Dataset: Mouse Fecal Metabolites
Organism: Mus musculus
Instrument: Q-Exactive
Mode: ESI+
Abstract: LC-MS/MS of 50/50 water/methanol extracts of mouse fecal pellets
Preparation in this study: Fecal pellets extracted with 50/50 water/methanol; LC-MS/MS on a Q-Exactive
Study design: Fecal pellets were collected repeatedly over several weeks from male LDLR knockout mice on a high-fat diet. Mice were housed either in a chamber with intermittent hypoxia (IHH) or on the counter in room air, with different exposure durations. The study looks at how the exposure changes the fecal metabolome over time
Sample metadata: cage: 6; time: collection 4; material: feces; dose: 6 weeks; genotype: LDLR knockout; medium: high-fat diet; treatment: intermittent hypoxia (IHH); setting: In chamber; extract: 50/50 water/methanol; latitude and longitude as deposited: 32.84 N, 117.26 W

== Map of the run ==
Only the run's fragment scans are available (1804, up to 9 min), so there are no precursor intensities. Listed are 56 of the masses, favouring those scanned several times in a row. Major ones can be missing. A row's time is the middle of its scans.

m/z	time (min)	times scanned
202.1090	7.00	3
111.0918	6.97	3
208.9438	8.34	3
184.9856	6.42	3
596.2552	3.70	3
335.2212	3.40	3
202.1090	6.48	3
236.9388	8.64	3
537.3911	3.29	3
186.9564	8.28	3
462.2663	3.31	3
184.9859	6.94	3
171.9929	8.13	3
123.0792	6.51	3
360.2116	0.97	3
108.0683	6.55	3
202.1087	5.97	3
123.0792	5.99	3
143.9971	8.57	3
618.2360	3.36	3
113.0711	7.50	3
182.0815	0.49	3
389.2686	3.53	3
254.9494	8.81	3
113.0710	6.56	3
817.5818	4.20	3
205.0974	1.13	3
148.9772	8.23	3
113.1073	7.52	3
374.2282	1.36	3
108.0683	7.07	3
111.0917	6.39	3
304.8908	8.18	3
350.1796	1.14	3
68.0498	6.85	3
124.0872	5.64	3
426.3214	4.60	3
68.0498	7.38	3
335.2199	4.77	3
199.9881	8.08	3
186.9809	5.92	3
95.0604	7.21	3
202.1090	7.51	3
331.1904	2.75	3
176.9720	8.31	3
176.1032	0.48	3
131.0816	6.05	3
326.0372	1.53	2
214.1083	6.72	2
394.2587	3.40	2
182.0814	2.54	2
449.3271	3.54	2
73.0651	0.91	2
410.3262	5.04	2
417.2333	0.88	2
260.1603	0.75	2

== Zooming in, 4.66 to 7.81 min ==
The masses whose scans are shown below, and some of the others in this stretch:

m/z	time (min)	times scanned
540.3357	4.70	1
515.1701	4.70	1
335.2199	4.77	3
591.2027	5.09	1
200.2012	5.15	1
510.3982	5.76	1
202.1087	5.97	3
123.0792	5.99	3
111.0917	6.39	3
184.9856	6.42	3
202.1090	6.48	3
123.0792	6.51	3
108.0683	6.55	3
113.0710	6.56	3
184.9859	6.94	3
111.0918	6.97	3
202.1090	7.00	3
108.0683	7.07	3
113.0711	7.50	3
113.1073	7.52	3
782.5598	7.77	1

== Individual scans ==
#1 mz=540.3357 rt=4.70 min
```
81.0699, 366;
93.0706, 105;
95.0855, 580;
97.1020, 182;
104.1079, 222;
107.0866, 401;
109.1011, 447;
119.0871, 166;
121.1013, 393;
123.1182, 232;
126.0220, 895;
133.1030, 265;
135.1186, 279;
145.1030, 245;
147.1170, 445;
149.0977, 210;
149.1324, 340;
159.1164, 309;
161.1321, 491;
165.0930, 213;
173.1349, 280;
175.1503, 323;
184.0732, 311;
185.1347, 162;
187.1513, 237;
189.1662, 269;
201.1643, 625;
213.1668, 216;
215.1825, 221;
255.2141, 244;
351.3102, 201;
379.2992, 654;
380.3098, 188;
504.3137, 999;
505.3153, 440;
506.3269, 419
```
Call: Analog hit: (((3b)-3-hydroxy-24-oxocholan-5-en-24-yl)amino)ethanesulfonic acid | CC(CCC(=O)NCCS(=O)(=O)O)C1CCC2C3CC=C4CC(O)CCC4(C)C3CCC12C | [M+H]+ | delta +58.0419 | +C3H6O. That gives C29H49NO6S ([M+H]+). Treat the relationship as a lead only.
Fragment ions: 81.0699 C6H9+ | 93.0706 C7H9+ | 95.0855 C7H11+ | 107.0866 C8H11+ | 109.1011 C8H13+ | 121.1013 C9H13+ | 126.0220 C2H8NO3S+ | 147.1170 C11H15+ | 149.1324 C11H17+ | 159.1164 C12H15+ | 161.1321 C12H17+ | 173.1349 C10H21S+ | 175.1503 C10H23S+ | 185.1347 C11H21S+ | 187.1513 C11H23S+ | 189.1662 C11H25S+ | 201.1643 C15H21+ | 213.1668 C13H25S+ | 215.1825 C13H27S+ | 379.2992 C27H39O+

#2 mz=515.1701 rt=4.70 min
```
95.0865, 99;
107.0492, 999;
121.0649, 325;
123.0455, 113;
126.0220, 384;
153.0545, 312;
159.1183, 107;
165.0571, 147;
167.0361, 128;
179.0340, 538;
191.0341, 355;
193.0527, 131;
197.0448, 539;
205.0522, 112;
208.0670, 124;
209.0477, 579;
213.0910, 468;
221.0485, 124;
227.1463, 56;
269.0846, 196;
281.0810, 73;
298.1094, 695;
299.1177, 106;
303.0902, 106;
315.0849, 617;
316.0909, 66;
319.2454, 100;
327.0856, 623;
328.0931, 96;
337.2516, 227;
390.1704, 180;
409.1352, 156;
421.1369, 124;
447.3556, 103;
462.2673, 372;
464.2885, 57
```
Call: Ion C30H27O8+, likely [M+H]+ of C30H26O8; structure open.
Fragment ions: 95.0865 C7H11+ | 107.0492 C7H7O+ | 121.0649 C8H9O+ | 153.0545 C8H9O3+ | 179.0340 C9H7O4+ | 191.0341 C10H7O4+ | 197.0448 C9H9O5+ | 213.0910 C14H13O2+ | 281.0810 C17H13O4+ | 315.0849 C17H15O6+ | 327.0856 C18H15O6+

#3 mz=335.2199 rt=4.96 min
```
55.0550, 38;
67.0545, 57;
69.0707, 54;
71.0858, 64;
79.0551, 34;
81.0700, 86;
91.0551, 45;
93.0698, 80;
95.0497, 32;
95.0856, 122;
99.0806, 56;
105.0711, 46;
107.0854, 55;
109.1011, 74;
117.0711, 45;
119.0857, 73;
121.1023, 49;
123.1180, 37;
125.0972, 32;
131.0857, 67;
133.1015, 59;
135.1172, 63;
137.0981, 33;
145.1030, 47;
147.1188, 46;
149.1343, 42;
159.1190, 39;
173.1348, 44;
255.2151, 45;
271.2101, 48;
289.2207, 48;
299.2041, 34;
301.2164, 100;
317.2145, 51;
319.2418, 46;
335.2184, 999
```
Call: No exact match. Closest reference: FA 18:2;O3 ([M+H-2H2O]+ 293.2111), shifted by +42.0106 (+C2H2O). That gives C20H31O4+. The scaffold is a hypothesis.
Fragment ions: 55.0550 C4H7+ | 67.0545 C5H7+ | 69.0707 C5H9+ | 79.0551 C6H7+ | 81.0700 C6H9+ | 91.0551 C7H7+ | 93.0698 C7H9+ | 95.0497 C6H7O+ | 95.0856 C7H11+ | 105.0711 C8H9+ | 107.0854 C8H11+ | 109.1011 C8H13+ | 117.0711 C9H9+ | 119.0857 C9H11+ | 121.1023 C9H13+ | 123.1180 C9H15+ | 125.0972 C8H13O+ | 131.0857 C10H11+ | 133.1015 C10H13+ | 135.1172 C10H15+ | 335.2184 C20H31O4+ (precursor)

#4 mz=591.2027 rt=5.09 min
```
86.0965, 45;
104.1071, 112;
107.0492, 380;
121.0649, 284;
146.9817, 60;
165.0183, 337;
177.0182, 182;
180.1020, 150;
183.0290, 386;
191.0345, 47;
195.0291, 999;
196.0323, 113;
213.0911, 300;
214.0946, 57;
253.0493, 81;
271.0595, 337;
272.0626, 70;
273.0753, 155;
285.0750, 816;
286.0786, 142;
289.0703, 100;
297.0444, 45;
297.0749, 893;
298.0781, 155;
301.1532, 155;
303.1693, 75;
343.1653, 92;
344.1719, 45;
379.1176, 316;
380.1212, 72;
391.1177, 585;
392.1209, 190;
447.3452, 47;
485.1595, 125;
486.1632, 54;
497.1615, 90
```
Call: Ion C36H31O8+, likely [M+H]+ of C36H30O8; structure open. Class: Diarylheptanoids.
Fragment ions: 107.0492 C7H7O+ | 121.0649 C8H9O+ | 165.0183 C8H5O4+ | 177.0182 C9H5O4+ | 183.0290 C8H7O5+ | 191.0345 C10H7O4+ | 195.0291 C9H7O5+ | 213.0911 C14H13O2+ | 253.0493 C15H9O4+ | 271.0595 C15H11O5+ | 273.0753 C15H13O5+ | 285.0750 C16H13O5+ | 289.0703 C15H13O6+ | 297.0749 C17H13O5+ | 379.1176 C22H19O6+ | 391.1177 C23H19O6+ | 485.1595 C29H25O7+ | 497.1615 C30H25O7+ (loss of C6H6O)

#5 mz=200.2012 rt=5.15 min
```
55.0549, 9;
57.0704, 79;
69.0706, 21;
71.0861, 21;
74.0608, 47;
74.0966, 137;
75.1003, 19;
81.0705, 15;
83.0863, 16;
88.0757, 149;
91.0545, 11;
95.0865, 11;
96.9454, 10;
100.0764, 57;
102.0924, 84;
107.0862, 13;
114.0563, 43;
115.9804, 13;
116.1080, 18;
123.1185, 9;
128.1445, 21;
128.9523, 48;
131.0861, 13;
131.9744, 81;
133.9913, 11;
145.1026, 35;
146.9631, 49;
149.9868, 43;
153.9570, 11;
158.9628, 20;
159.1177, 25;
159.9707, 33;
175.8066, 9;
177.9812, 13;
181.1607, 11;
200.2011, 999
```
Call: Ion C12H26NO+, likely [M+H]+ of C12H25NO; structure open.
Fragment ions: 55.0549 C4H7+ | 57.0704 C4H9+ | 69.0706 C5H9+ | 71.0861 C5H11+ | 74.0608 C3H8NO+ | 74.0966 C4H12N+ | 81.0705 C6H9+ | 83.0863 C6H11+ | 88.0757 C4H10NO+ | 95.0865 C7H11+ | 100.0764 C5H10NO+ | 102.0924 C5H12NO+ (loss of C7H14) | 107.0862 C8H11+ | 116.1080 C6H14NO+ (loss of C6H12) | 128.1445 C8H18N+ (loss of C4H8O) | 200.2011 C12H26NO+ (precursor)

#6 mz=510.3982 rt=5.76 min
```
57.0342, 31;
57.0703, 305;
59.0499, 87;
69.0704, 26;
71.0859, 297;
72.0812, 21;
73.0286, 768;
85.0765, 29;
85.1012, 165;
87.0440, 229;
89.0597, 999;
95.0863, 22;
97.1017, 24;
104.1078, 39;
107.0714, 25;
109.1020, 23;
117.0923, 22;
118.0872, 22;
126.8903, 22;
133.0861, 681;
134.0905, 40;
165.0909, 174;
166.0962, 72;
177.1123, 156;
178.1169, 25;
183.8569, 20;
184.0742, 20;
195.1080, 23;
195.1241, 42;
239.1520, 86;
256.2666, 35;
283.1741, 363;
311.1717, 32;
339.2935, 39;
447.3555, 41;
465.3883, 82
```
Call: Ion C26H56NO8+, likely [M+NH4]+ of C26H52O8; structure open. Class: Carboxylic acids and derivatives.
Chance of each structure for C26H52O8 [M+NH4]+: CCCCCCCCCCCCCOCCOCCOCCOCCOCCOCCOC=O (in silico): 0.05 | CCCCCCCCCCCCCC(=O)OCCOCCOCCOCCOCCOCCO: 0.05 | not listed: 0.90
Fragment ions: 57.0703 C4H9+ | 59.0499 C3H7O+ | 71.0859 C5H11+ | 73.0286 C3H5O2+ | 85.1012 C6H13+ | 87.0440 C4H7O2+ | 89.0597 C4H9O2+ | 133.0861 C6H13O3+ | 165.0909 C10H13O2+ | 177.1123 C8H17O4+ | 195.1241 C8H19O5+ | 283.1741 C12H27O7+

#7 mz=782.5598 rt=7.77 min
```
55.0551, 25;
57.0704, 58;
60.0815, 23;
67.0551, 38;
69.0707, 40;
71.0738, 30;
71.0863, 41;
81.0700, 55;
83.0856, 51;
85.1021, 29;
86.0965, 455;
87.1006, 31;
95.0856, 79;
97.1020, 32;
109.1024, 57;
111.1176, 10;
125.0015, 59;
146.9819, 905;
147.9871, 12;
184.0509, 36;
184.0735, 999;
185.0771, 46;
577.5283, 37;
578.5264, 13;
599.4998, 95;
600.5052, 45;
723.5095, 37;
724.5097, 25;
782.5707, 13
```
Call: Ion formula C42H82NNaO8P+; adduct and structure open.
Fragment ions: 57.0704 C4H9+ | 71.0863 C5H11+ | 81.0700 C6H9+ | 83.0856 C6H11+ | 86.0965 C5H12N+ | 95.0856 C7H11+ | 109.1024 C8H13+ | 146.9819 C2H5NaO4P+ | 782.5707 C42H82NNaO8P+ (precursor)

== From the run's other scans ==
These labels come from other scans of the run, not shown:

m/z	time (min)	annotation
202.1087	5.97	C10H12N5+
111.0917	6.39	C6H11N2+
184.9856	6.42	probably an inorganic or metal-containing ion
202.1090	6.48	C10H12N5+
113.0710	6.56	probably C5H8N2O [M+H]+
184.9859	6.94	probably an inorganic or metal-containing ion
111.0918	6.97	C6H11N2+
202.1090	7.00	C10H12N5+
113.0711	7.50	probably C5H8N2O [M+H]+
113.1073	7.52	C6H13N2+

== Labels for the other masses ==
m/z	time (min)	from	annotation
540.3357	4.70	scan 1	probably C29H49NO6S [M+H]+
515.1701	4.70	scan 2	probably C30H26O8 [M+H]+
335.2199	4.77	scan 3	C20H31O4+
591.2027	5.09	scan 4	probably C36H30O8 [M+H]+
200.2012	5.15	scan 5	probably C12H25NO [M+H]+
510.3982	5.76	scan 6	probably C26H52O8 [M+NH4]+
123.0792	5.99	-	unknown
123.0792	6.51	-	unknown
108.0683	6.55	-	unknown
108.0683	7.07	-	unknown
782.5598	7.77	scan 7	C42H82NNaO8P+